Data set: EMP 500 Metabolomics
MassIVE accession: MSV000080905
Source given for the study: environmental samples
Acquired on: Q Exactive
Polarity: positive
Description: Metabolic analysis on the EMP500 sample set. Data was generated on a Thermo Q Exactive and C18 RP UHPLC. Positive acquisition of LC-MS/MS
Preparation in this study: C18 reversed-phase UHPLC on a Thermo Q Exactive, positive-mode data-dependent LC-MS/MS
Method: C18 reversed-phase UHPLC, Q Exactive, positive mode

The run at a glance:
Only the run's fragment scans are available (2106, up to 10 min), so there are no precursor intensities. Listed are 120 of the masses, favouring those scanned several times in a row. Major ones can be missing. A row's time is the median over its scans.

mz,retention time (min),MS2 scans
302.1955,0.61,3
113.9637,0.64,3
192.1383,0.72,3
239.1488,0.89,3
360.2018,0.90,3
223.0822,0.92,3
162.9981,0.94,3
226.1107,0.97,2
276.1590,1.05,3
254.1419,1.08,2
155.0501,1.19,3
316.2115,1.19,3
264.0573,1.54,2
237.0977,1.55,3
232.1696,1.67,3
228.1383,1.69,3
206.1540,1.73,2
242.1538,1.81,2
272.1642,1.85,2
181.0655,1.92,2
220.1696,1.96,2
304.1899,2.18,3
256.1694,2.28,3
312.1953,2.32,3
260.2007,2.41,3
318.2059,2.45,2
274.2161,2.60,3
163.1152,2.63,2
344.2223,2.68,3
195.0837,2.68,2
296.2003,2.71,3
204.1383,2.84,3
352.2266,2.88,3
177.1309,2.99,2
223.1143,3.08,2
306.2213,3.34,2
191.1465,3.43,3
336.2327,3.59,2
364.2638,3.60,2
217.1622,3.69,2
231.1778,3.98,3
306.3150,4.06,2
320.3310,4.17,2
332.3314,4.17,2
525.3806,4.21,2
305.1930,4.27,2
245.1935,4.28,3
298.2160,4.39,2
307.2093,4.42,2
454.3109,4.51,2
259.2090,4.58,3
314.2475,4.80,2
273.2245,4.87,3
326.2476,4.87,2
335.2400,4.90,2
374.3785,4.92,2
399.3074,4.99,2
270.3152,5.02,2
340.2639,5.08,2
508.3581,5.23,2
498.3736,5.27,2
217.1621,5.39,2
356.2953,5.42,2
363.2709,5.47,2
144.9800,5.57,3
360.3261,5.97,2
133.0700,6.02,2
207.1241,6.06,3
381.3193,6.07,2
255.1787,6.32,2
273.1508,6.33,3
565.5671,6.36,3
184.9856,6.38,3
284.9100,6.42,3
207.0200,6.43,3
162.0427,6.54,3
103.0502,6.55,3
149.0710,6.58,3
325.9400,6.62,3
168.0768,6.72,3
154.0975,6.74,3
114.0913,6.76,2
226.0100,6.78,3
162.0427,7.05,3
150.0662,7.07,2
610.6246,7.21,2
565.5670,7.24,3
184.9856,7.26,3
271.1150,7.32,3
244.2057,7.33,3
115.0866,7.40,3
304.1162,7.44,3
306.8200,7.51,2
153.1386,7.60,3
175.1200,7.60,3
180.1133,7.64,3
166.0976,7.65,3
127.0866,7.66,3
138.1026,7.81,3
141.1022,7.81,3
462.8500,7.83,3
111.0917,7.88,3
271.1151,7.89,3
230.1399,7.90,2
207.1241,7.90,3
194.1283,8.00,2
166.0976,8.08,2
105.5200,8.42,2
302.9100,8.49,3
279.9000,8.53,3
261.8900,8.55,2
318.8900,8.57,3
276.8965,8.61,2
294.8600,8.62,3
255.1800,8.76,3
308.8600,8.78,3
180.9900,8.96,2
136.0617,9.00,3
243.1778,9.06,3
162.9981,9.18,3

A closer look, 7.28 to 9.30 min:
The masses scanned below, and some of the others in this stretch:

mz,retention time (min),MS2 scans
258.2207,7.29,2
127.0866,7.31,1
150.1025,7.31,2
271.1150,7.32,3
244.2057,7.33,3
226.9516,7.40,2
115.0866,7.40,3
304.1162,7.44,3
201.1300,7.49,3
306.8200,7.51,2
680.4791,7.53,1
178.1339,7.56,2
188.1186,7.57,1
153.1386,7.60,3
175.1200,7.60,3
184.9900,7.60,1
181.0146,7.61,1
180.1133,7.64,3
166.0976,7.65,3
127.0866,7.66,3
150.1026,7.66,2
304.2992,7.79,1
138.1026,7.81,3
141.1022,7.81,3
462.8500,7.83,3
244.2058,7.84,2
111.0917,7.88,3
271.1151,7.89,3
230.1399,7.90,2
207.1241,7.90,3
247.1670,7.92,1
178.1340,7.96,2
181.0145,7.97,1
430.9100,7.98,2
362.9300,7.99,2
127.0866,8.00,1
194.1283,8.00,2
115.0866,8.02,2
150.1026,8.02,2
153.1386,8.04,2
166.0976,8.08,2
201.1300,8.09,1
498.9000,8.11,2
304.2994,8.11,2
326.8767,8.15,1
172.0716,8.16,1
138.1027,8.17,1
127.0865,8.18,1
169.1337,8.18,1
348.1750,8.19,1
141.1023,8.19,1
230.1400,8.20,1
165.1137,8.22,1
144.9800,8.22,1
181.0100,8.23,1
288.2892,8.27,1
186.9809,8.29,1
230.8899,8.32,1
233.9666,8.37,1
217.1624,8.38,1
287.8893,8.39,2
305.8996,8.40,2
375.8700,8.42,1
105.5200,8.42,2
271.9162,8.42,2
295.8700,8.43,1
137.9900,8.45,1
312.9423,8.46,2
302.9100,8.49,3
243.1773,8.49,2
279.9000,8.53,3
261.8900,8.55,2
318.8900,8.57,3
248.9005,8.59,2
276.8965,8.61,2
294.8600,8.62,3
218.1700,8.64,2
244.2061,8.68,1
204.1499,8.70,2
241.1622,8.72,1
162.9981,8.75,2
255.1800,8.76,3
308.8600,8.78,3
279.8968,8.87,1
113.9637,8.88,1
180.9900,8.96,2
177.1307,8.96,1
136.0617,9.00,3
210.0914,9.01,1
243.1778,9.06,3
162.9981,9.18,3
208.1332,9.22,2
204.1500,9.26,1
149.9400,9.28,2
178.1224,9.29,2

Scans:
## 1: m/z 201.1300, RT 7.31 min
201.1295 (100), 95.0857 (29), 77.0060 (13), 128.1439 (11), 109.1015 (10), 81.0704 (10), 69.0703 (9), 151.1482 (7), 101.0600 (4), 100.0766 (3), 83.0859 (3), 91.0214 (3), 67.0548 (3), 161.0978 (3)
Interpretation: The ion is C11H21OS+.
Peak assignments: m/z 67.0548 C5H7+; m/z 69.0703 C5H9+; m/z 77.0060 C2H5OS+; m/z 81.0704 C6H9+; m/z 83.0859 C6H11+; m/z 91.0214 C3H7OS+; m/z 95.0857 C7H11+; m/z 109.1015 C8H13+ (C3H8OS lost); m/z 151.1482 C11H19+ (H2OS lost); m/z 201.1295 precursor

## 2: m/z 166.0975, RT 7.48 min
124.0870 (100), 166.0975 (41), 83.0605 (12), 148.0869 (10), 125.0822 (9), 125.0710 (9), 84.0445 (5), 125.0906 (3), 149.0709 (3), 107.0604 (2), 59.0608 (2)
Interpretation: Likely formula C8H11N3O ([M+H]+, ion C8H12N3O+).
Possible structures for C8H11N3O [M+H]+ (probability): N-(2,5-dimethylpyrimidin-4-yl)acetamide, CC(=O)Nc1nc(C)ncc1C (in silico): 0.09; CC(=O)Nc1cnc(C)nc1C (in silico): 0.04; CC(=O)Nc1nc(C)cnc1C (in silico): 0.04; none of these: 0.83
Peak assignments: m/z 83.0605 C4H7N2+ (C4H5NO lost); m/z 84.0445 C4H6NO+ (C4H6N2 lost); m/z 124.0870 C6H10N3+ (C2H2O lost); m/z 125.0710 C6H9N2O+ (C2H3N lost); m/z 148.0869 C8H10N3+ (H2O lost); m/z 166.0975 precursor

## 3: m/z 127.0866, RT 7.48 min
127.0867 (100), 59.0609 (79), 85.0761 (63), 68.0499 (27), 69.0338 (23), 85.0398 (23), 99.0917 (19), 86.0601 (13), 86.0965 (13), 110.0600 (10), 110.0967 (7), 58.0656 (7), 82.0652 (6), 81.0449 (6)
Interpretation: Likely formula C6H10N2O ([M+H]+, ion C6H11N2O+).
Possible structures for C6H10N2O [M+H]+ (probability): 2,4-dimethyl-4,5-dihydro-1H-pyrimidin-6-one, CC1=NC(C)CC(=O)N1: 0.45; 2-methyl-1,4,5,6-tetrahydro-1,3-diazepin-7-one, CC1=NCCCC(=O)N1: 0.06; none of these: 0.49
Peak assignments: m/z 58.0656 C3H8N+ (C3H3NO lost); m/z 59.0609 C2H7N2+ (C4H4O lost); m/z 68.0499 C4H6N+ (C2H5NO lost); m/z 69.0338 C4H5O+ (C2H6N2 lost); m/z 81.0449 C4H5N2+ (C2H6O lost); m/z 82.0652 C5H8N+ (CH3NO lost); m/z 85.0398 C3H5N2O+ (C3H6 lost); m/z 85.0761 C4H9N2+ (C2H2O lost); m/z 86.0601 C4H8NO+ (C2H3N lost); m/z 99.0917 C5H11N2+ (CO lost); m/z 110.0600 C6H8NO+ (NH3 lost); m/z 127.0867 precursor

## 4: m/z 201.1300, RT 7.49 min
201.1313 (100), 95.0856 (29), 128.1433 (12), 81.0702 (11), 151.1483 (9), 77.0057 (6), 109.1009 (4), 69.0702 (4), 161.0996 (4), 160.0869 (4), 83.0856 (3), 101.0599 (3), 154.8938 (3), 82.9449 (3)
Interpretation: The ion is C11H21OS+.
Peak assignments: m/z 69.0702 C5H9+; m/z 77.0057 C2H5OS+; m/z 81.0702 C6H9+; m/z 83.0856 C6H11+; m/z 95.0856 C7H11+; m/z 109.1009 C8H13+ (C3H8OS lost); m/z 151.1483 C11H19+ (H2OS lost); m/z 161.0996 C8H17OS+ (C3H4 lost); m/z 201.1313 precursor

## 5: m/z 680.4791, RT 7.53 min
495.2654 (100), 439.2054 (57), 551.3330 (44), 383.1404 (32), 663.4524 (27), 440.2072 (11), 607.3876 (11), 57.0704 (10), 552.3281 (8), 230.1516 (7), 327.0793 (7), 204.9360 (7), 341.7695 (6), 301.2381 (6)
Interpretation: Likely Tris(2,4-di-tert-butylphenyl)phosphate, CC(C)(C)c1ccc(OP(=O)(Oc2ccc(C(C)(C)C)cc2C(C)(C)C)Oc2ccc(C(C)(C)C)cc2C(C)(C)C)c(C(C)(C)C)c1 (C42H63O4P, [M+NH4]+). Likely class: Organic phosphoric acids and derivatives.
Possible structures for C42H63O4P [M+NH4]+ (probability): Tris(2,4-di-tert-butylphenyl)phosphate, CC(C)(C)c1ccc(OP(=O)(Oc2ccc(C(C)(C)C)cc2C(C)(C)C)Oc2ccc(C(C)(C)C)cc2C(C)(C)C)c(C(C)(C)C)c1: 0.84; none of these: 0.16
Peak assignments: m/z 57.0704 C4H9+; m/z 383.1404 C22H24O4P+; m/z 439.2054 C26H32O4P+; m/z 495.2654 C30H40O4P+; m/z 663.4524 C42H64O4P+ (NH3 lost)

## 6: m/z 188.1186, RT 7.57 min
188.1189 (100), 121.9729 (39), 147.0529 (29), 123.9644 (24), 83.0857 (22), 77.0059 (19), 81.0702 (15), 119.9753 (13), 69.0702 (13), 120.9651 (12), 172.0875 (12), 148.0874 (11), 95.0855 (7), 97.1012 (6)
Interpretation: Tentative composition C11H14N3+. Another ion of the same compound would help confirm this.

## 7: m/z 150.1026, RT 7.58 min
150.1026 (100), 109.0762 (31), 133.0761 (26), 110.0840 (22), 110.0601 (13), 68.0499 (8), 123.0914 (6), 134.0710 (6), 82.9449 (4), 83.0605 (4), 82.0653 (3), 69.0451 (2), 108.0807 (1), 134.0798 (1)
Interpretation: The ion is C8H12N3+.
Peak assignments: m/z 68.0499 C4H6N+ (C4H6N2 lost); m/z 69.0451 C3H5N2+ (C5H7N lost); m/z 82.0653 C5H8N+ (C3H4N2 lost); m/z 83.0605 C4H7N2+ (C4H5N lost); m/z 108.0807 C7H10N+ (CH2N2 lost); m/z 109.0762 C6H9N2+ (C2H3N lost); m/z 123.0914 C7H11N2+ (HCN lost); m/z 133.0761 C8H9N2+ (NH3 lost); m/z 134.0710 C7H8N3+ (CH4 lost); m/z 150.1026 precursor

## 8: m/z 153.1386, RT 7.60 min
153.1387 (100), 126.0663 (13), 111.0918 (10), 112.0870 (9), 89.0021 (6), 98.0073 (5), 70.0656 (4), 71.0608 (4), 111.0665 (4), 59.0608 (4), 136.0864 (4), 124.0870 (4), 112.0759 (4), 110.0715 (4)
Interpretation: Tentative composition C9H17N2+.

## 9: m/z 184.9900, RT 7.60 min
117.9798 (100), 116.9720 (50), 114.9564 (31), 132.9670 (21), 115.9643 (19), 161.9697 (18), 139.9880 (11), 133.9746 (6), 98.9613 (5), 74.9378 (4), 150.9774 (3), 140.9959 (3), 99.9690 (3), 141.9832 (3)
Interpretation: Reads as inorganic or metal-containing ion.

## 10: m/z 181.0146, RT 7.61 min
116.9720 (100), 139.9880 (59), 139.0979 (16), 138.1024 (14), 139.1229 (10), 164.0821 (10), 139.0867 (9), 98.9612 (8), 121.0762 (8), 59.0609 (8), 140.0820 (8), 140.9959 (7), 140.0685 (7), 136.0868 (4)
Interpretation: Likely nickel adduct ion: NiC6H9N3+.

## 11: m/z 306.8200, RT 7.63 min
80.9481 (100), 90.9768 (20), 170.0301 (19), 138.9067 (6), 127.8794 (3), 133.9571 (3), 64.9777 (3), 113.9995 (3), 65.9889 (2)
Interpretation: Reads as inorganic or metal-containing ion.

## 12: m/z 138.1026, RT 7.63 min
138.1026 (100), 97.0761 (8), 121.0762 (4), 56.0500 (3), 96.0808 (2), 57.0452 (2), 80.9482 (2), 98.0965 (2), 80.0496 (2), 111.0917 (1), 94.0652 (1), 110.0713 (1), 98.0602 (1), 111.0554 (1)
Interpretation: The ion is C7H12N3+.
Peak assignments: m/z 56.0500 C3H6N+ (C4H6N2 lost); m/z 57.0452 C2H5N2+ (C5H7N lost); m/z 80.0496 C5H6N+ (C2H6N2 lost); m/z 94.0652 C6H8N+ (CH4N2 lost); m/z 96.0808 C6H10N+ (CH2N2 lost); m/z 97.0761 C5H9N2+ (C2H3N lost); m/z 98.0965 C6H12N+ (CN2 lost); m/z 110.0713 C5H8N3+ (C2H4 lost); m/z 111.0917 C6H11N2+ (HCN lost); m/z 121.0762 C7H9N2+ (NH3 lost); m/z 138.1026 precursor

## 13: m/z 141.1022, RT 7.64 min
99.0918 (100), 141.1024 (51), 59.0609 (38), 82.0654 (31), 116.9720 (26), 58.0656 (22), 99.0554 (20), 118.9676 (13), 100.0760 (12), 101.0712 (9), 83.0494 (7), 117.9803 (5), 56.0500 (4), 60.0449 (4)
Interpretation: The ion is C7H13N2O+.
Peak assignments: m/z 56.0500 C3H6N+ (C4H7NO lost); m/z 58.0656 C3H8N+ (C4H5NO lost); m/z 59.0609 C2H7N2+ (C5H6O lost); m/z 60.0449 C2H6NO+ (C5H7N lost); m/z 82.0654 C5H8N+ (C2H5NO lost); m/z 83.0494 C5H7O+ (C2H6N2 lost); m/z 99.0554 C4H7N2O+ (C3H6 lost); m/z 99.0918 C5H11N2+ (C2H2O lost); m/z 100.0760 C5H10NO+ (C2H3N lost); m/z 101.0712 C4H9N2O+ (C3H4 lost); m/z 141.1024 precursor

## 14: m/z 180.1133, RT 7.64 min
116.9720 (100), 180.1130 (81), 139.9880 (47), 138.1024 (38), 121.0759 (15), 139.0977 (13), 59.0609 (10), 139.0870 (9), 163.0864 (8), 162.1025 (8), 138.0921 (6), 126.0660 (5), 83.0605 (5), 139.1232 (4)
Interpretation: Likely formula C9H13N3O ([M+H]+, ion C9H14N3O+).

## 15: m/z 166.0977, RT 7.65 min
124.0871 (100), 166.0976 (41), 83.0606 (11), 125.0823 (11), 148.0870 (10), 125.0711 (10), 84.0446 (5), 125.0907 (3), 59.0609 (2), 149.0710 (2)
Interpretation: The ion is C8H12N3O+.
Peak assignments: m/z 83.0606 C4H7N2+ (C4H5NO lost); m/z 84.0446 C4H6NO+ (C4H6N2 lost); m/z 124.0871 C6H10N3+ (C2H2O lost); m/z 125.0711 C6H9N2O+ (C2H3N lost); m/z 148.0870 C8H10N3+ (H2O lost); m/z 166.0976 precursor

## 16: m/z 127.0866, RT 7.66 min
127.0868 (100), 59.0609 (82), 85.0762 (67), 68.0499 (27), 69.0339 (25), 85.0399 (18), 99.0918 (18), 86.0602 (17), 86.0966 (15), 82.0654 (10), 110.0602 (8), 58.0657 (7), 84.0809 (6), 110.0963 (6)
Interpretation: The ion is C6H11N2O+.
Peak assignments: m/z 58.0657 C3H8N+ (C3H3NO lost); m/z 59.0609 C2H7N2+ (C4H4O lost); m/z 68.0499 C4H6N+ (C2H5NO lost); m/z 69.0339 C4H5O+ (C2H6N2 lost); m/z 82.0654 C5H8N+ (CH3NO lost); m/z 84.0809 C5H10N+ (HNCO lost); m/z 85.0399 C3H5N2O+ (C3H6 lost); m/z 85.0762 C4H9N2+ (C2H2O lost); m/z 86.0602 C4H8NO+ (C2H3N lost); m/z 99.0918 C5H11N2+ (CO lost); m/z 110.0602 C6H8NO+ (NH3 lost); m/z 127.0868 precursor

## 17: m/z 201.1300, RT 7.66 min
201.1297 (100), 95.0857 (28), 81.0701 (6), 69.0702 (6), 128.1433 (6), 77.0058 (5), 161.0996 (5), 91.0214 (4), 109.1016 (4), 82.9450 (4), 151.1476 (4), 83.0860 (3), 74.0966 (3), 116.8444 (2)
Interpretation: The ion is C11H21OS+.
Peak assignments: m/z 69.0702 C5H9+; m/z 77.0058 C2H5OS+; m/z 81.0701 C6H9+; m/z 83.0860 C6H11+; m/z 91.0214 C3H7OS+; m/z 95.0857 C7H11+; m/z 109.1016 C8H13+ (C3H8OS lost); m/z 151.1476 C11H19+ (H2OS lost); m/z 161.0996 C8H17OS+ (C3H4 lost); m/z 201.1297 precursor

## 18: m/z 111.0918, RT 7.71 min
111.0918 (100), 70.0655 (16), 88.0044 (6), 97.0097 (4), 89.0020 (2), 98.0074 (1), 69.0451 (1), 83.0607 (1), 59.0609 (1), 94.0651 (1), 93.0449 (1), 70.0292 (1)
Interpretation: The ion is C6H11N2+.
Peak assignments: m/z 59.0609 C2H7N2+ (C4H4 lost); m/z 69.0451 C3H5N2+ (C3H6 lost); m/z 70.0655 C4H8N+ (C2H3N lost); m/z 83.0607 C4H7N2+ (C2H4 lost); m/z 111.0918 precursor

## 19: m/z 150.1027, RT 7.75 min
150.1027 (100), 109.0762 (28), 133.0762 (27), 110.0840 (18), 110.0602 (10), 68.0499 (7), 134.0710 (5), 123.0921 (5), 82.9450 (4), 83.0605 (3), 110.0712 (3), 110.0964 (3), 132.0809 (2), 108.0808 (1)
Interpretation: The ion is C8H12N3+.
Peak assignments: m/z 68.0499 C4H6N+ (C4H6N2 lost); m/z 83.0605 C4H7N2+ (C4H5N lost); m/z 108.0808 C7H10N+ (CH2N2 lost); m/z 109.0762 C6H9N2+ (C2H3N lost); m/z 110.0712 C5H8N3+ (C3H4 lost); m/z 110.0964 C7H12N+ (CN2 lost); m/z 123.0921 C7H11N2+ (HCN lost); m/z 133.0762 C8H9N2+ (NH3 lost); m/z 134.0710 C7H8N3+ (CH4 lost); m/z 150.1027 precursor

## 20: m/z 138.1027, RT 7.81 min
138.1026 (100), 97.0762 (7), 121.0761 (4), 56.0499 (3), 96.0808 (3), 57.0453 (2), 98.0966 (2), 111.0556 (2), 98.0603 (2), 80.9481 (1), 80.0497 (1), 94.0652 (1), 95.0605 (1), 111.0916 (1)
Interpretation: The ion is C7H12N3+.
Peak assignments: m/z 56.0499 C3H6N+ (C4H6N2 lost); m/z 57.0453 C2H5N2+ (C5H7N lost); m/z 80.0497 C5H6N+ (C2H6N2 lost); m/z 94.0652 C6H8N+ (CH4N2 lost); m/z 95.0605 C5H7N2+ (C2H5N lost); m/z 96.0808 C6H10N+ (CH2N2 lost); m/z 97.0762 C5H9N2+ (C2H3N lost); m/z 98.0966 C6H12N+ (CN2 lost); m/z 111.0916 C6H11N2+ (HCN lost); m/z 121.0761 C7H9N2+ (NH3 lost); m/z 138.1026 precursor

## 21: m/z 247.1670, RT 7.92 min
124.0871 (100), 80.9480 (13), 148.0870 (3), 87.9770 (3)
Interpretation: The ion is C12H19N6+.
Peak assignments: m/z 124.0871 C6H10N3+

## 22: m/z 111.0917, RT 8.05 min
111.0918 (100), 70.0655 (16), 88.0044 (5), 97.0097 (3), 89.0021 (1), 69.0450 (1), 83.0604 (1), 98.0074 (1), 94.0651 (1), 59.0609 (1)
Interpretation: The ion is C6H11N2+.
Peak assignments: m/z 69.0450 C3H5N2+ (C3H6 lost); m/z 70.0655 C4H8N+ (C2H3N lost); m/z 83.0604 C4H7N2+ (C2H4 lost); m/z 111.0918 precursor

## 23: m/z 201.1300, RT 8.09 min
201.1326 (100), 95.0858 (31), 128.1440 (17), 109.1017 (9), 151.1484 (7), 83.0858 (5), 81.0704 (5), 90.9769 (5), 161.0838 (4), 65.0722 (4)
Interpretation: Low-mass fragments fit 151.1484 C11H19+, 128.1440 C8H18N+, 109.1017 C8H13+, 95.0858 C7H11+, 83.0858 C6H11+, 81.0704 C6H9+. No confident formula. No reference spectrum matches.

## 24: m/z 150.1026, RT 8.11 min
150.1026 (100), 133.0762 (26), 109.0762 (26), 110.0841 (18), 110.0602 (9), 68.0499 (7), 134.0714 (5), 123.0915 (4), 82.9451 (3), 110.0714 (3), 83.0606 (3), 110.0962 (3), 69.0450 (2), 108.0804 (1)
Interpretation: The ion is C8H12N3+.
Peak assignments: m/z 68.0499 C4H6N+ (C4H6N2 lost); m/z 69.0450 C3H5N2+ (C5H7N lost); m/z 83.0606 C4H7N2+ (C4H5N lost); m/z 108.0804 C7H10N+ (CH2N2 lost); m/z 109.0762 C6H9N2+ (C2H3N lost); m/z 110.0714 C5H8N3+ (C3H4 lost); m/z 110.0962 C7H12N+ (CN2 lost); m/z 123.0915 C7H11N2+ (HCN lost); m/z 133.0762 C8H9N2+ (NH3 lost); m/z 134.0714 C7H8N3+ (CH4 lost); m/z 150.1026 precursor

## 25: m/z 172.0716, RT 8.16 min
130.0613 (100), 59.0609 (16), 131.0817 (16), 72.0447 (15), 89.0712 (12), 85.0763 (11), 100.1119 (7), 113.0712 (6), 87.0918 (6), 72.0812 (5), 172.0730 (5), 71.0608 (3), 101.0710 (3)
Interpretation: Likely formula C6H9N3O3 ([M+H]+, ion C6H10N3O3+).
Possible structures for C6H9N3O3 [M+H]+ (probability): CC(=O)NC1CNC(=O)NC1=O (in silico): 0.09; N-(4-methyl-2,5-dioxoimidazolidin-4-yl)acetamide, CC(=O)NC1(C)NC(=O)NC1=O: 0.08; N-[(2,5-dioxoimidazolidin-4-yl)methyl]acetamide, CC(=O)NCC1NC(=O)NC1=O: 0.07; N-(3-methyl-2,5-dioxoimidazolidin-4-yl)acetamide, CC(=O)NC1C(=O)NC(=O)N1C: 0.05; none of these: 0.71
Peak assignments: m/z 59.0609 C2H7N2+; m/z 72.0447 C3H6NO+; m/z 72.0812 C4H10N+ (C2N2O3 lost); m/z 85.0763 C4H9N2+ (C2HNO3 lost); m/z 89.0712 C3H9N2O+ (C3HNO2 lost); m/z 113.0712 C5H9N2O+ (CHNO2 lost); m/z 130.0613 C4H8N3O2+ (C2H2O lost); m/z 172.0730 precursor

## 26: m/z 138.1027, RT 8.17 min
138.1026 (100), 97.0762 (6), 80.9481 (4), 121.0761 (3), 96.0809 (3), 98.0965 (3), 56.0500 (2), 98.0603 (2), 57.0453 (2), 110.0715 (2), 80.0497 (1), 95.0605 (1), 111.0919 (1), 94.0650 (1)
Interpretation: The ion is C7H12N3+.
Peak assignments: m/z 56.0500 C3H6N+ (C4H6N2 lost); m/z 57.0453 C2H5N2+ (C5H7N lost); m/z 80.0497 C5H6N+ (C2H6N2 lost); m/z 94.0650 C6H8N+ (CH4N2 lost); m/z 95.0605 C5H7N2+ (C2H5N lost); m/z 96.0809 C6H10N+ (CH2N2 lost); m/z 97.0762 C5H9N2+ (C2H3N lost); m/z 98.0965 C6H12N+ (CN2 lost); m/z 110.0715 C5H8N3+ (C2H4 lost); m/z 111.0919 C6H11N2+ (HCN lost); m/z 121.0761 C7H9N2+ (NH3 lost); m/z 138.1026 precursor

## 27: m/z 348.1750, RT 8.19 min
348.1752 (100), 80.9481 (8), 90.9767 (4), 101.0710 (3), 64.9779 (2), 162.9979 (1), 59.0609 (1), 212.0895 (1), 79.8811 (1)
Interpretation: Low-mass fragments fit 101.0710 C4H9N2O+, 59.0609 C2H7N2+. No confident formula. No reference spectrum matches.

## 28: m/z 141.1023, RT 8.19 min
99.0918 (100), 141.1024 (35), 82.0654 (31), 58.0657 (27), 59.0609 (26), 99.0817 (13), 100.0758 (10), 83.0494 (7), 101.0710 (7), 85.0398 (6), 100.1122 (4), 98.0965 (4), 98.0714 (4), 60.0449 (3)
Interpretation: The ion is C7H13N2O+.
Peak assignments: m/z 58.0657 C3H8N+ (C4H5NO lost); m/z 59.0609 C2H7N2+ (C5H6O lost); m/z 82.0654 C5H8N+ (C2H5NO lost); m/z 83.0494 C5H7O+ (C2H6N2 lost); m/z 85.0398 C3H5N2O+ (C4H8 lost); m/z 99.0918 C5H11N2+ (C2H2O lost); m/z 100.0758 C5H10NO+ (C2H3N lost); m/z 101.0710 C4H9N2O+ (C3H4 lost); m/z 141.1024 precursor

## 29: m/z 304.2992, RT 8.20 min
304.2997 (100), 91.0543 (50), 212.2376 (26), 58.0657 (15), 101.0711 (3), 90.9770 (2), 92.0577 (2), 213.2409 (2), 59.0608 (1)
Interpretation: Benzododecinium, CCCCCCCCCCCC[N+](C)(C)Cc1ccccc1 or a close isomer (C21H38N, [M]+). Likely class: Benzene and substituted derivatives.
Possible structures for C21H38N [M]+ (probability): Benzododecinium, CCCCCCCCCCCC[N+](C)(C)Cc1ccccc1: 0.48; none of these: 0.52
Peak assignments: m/z 58.0657 C3H8N+; m/z 91.0543 C7H7+; m/z 212.2376 C14H30N+ (C7H8 lost); m/z 304.2997 precursor

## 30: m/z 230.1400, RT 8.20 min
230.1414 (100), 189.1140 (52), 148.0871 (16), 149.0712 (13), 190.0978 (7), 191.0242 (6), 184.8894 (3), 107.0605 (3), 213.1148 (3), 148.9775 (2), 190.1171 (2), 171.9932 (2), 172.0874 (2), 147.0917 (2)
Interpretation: The ion is C12H16N5+.
Peak assignments: m/z 107.0605 C6H7N2+; m/z 148.0871 C8H10N3+ (C4H6N2 lost); m/z 189.1140 C10H13N4+ (C2H3N lost); m/z 213.1148 C12H13N4+ (NH3 lost); m/z 230.1414 precursor

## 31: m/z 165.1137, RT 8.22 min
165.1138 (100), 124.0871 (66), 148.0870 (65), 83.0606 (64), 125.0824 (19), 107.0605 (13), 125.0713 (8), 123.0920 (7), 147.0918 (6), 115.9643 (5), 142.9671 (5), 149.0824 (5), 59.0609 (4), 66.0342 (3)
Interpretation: The ion is C8H13N4+.
Peak assignments: m/z 59.0609 C2H7N2+; m/z 66.0342 C4H4N+ (C4H9N3 lost); m/z 83.0606 C4H7N2+ (C4H6N2 lost); m/z 107.0605 C6H7N2+ (C2H6N2 lost); m/z 123.0920 C7H11N2+ (CH2N2 lost); m/z 124.0871 C6H10N3+ (C2H3N lost); m/z 125.0824 C5H9N4+ (C3H4 lost); m/z 148.0870 C8H10N3+ (NH3 lost); m/z 149.0824 C7H9N4+ (CH4 lost); m/z 165.1138 precursor

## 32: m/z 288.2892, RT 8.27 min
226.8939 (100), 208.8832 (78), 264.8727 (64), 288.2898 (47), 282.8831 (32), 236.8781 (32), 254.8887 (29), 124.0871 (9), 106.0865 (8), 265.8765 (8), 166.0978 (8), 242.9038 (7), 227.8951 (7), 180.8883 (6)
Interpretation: Likely formula C17H34O2 ([M+NH4]+, ion C17H38NO2+). Some main peaks are unassigned, so the spectrum may be mixed.

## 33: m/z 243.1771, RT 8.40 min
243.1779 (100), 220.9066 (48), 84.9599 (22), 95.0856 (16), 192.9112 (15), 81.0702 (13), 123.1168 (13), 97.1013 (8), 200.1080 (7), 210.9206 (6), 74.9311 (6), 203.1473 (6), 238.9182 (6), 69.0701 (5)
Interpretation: Low-mass fragments fit 123.1168 C9H15+, 97.1013 C7H13+, 95.0856 C7H11+, 81.0702 C6H9+, 69.0701 C5H9+. No confident formula. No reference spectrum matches.

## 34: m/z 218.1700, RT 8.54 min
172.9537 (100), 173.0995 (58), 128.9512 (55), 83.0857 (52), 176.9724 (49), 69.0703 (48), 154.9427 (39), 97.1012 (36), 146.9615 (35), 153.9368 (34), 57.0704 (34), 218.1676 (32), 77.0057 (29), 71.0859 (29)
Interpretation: Low-mass fragments fit 97.1012 C7H13+, 83.0857 C6H11+, 71.0859 C5H11+, 69.0703 C5H9+, 57.0704 C4H9+. No confident formula. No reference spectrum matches.

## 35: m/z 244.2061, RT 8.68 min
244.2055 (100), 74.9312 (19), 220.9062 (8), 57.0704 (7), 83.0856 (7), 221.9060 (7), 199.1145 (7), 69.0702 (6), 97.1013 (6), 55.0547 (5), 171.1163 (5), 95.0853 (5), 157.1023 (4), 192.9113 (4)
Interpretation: Low-mass fragments fit 171.1163 C13H15+, 97.1013 C7H13+, 95.0853 C7H11+, 83.0856 C6H11+, 69.0702 C5H9+, 57.0704 C4H9+, 55.0547 C4H7+. No confident formula. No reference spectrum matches.

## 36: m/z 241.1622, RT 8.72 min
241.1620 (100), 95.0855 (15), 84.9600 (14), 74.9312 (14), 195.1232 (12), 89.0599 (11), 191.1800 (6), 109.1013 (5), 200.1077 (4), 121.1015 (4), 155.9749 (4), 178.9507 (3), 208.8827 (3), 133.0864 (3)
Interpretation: Low-mass fragments fit 121.1015 C9H13+, 109.1013 C8H13+, 95.0855 C7H11+. No confident formula. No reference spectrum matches.

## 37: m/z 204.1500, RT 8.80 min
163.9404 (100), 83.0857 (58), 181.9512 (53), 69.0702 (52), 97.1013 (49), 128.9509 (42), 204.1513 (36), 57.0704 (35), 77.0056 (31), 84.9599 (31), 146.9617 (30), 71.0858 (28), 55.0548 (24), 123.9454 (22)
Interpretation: Tentative composition C11H23OS+. The selected precursor is its M+1 isotope peak.

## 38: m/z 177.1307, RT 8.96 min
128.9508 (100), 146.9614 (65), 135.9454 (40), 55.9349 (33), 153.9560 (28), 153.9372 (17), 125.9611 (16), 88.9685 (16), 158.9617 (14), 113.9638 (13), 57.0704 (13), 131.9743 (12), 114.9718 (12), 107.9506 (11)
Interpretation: Tentative composition C9H21OS+. The call may need more than this one scan. Some main peaks are unassigned, so the spectrum may be mixed.

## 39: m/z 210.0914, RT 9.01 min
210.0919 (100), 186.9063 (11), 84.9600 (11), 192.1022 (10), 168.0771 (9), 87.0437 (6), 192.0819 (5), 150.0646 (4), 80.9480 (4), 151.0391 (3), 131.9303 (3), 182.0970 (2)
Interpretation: Losses from the precursor: H2O to 192.0819, CO to 182.0970. Low-mass fragments fit 87.0437 C4H7O2+. No confident formula. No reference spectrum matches.

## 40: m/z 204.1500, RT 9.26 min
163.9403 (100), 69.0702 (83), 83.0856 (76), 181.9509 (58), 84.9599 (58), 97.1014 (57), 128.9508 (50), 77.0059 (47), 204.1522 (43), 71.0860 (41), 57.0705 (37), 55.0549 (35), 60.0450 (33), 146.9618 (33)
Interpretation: Tentative composition C11H23OS+. The selected precursor is its M+1 isotope peak.

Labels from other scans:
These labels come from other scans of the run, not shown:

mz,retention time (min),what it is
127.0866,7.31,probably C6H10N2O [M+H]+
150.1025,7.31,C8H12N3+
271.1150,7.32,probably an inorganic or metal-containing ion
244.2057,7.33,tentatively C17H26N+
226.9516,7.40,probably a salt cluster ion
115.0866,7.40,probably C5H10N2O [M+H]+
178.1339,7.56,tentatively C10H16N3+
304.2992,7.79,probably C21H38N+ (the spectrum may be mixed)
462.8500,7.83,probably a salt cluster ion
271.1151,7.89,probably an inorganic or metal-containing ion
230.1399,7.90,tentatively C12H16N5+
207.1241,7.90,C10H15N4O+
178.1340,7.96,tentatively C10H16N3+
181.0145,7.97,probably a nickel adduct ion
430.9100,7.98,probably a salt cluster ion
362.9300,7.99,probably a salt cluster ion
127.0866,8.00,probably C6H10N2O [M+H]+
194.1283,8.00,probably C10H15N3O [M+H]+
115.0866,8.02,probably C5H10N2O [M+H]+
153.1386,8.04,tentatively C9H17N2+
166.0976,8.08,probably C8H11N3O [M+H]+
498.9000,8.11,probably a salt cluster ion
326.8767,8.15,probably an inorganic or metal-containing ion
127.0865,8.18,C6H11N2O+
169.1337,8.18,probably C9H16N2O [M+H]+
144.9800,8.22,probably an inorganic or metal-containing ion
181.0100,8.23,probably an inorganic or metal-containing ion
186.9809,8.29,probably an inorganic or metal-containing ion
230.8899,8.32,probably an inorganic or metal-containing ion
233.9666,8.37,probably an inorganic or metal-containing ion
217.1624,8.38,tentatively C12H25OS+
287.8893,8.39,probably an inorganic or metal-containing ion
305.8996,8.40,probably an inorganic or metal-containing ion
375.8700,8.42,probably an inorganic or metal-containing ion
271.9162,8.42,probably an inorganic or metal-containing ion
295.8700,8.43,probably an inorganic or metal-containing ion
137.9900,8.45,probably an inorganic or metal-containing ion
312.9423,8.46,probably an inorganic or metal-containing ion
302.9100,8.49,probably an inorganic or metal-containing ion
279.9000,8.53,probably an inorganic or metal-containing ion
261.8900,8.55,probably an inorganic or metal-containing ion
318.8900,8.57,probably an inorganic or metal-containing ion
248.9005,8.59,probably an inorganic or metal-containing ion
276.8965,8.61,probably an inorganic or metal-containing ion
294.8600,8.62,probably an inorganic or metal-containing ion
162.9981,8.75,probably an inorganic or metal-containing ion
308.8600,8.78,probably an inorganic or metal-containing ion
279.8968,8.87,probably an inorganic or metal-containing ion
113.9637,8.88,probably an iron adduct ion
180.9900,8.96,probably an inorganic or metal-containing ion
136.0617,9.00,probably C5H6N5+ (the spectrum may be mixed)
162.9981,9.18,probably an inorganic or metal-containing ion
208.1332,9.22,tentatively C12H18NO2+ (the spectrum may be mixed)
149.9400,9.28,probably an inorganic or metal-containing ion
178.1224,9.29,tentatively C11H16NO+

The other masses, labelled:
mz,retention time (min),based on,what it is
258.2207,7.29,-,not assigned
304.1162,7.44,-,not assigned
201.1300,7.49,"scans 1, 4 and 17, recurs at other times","C11H21OS+ (perhaps background, or a peak's tail)"
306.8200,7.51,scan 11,probably an inorganic or metal-containing ion
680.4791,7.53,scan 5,"likely Tris(2,4-di-tert-butylphenyl)phosphate, C42H63O4P [M+NH4]+, usually a lab contaminant"
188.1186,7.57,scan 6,tentatively C11H14N3+
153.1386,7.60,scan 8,tentatively C9H17N2+
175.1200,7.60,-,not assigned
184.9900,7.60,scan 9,probably an inorganic or metal-containing ion
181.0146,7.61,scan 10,probably a nickel adduct ion
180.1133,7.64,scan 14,probably C9H13N3O [M+H]+
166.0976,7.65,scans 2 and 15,probably C8H11N3O [M+H]+
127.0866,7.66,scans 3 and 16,probably C6H10N2O [M+H]+
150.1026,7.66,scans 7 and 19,C8H12N3+
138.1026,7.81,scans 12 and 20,C7H12N3+
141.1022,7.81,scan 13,C7H13N2O+
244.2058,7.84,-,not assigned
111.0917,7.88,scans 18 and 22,C6H11N2+
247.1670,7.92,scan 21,C12H19N6+
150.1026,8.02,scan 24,C8H12N3+
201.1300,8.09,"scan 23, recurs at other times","not assigned (perhaps background, or a peak's tail)"
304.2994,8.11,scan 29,"Benzododecinium or an isomer, C21H38N [M]+, usually a lab contaminant"
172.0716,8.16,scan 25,probably C6H9N3O3 [M+H]+
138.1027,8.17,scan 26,C7H12N3+
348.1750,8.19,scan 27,not assigned
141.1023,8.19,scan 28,C7H13N2O+
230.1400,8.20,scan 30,C12H16N5+
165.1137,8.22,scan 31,C8H13N4+
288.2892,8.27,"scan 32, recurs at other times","probably C17H34O2 [M+NH4]+ (the spectrum may be mixed) (perhaps background, or a peak's tail)"
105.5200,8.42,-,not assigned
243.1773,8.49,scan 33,not assigned
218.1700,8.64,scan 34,not assigned
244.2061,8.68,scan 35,not assigned
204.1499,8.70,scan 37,perhaps an isotope peak of C11H23OS+
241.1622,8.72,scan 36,not assigned
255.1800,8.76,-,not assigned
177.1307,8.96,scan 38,tentatively C9H21OS+ (the spectrum may be mixed)
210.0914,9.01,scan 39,not assigned
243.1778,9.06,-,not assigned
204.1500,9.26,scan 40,perhaps an isotope peak of C11H23OS+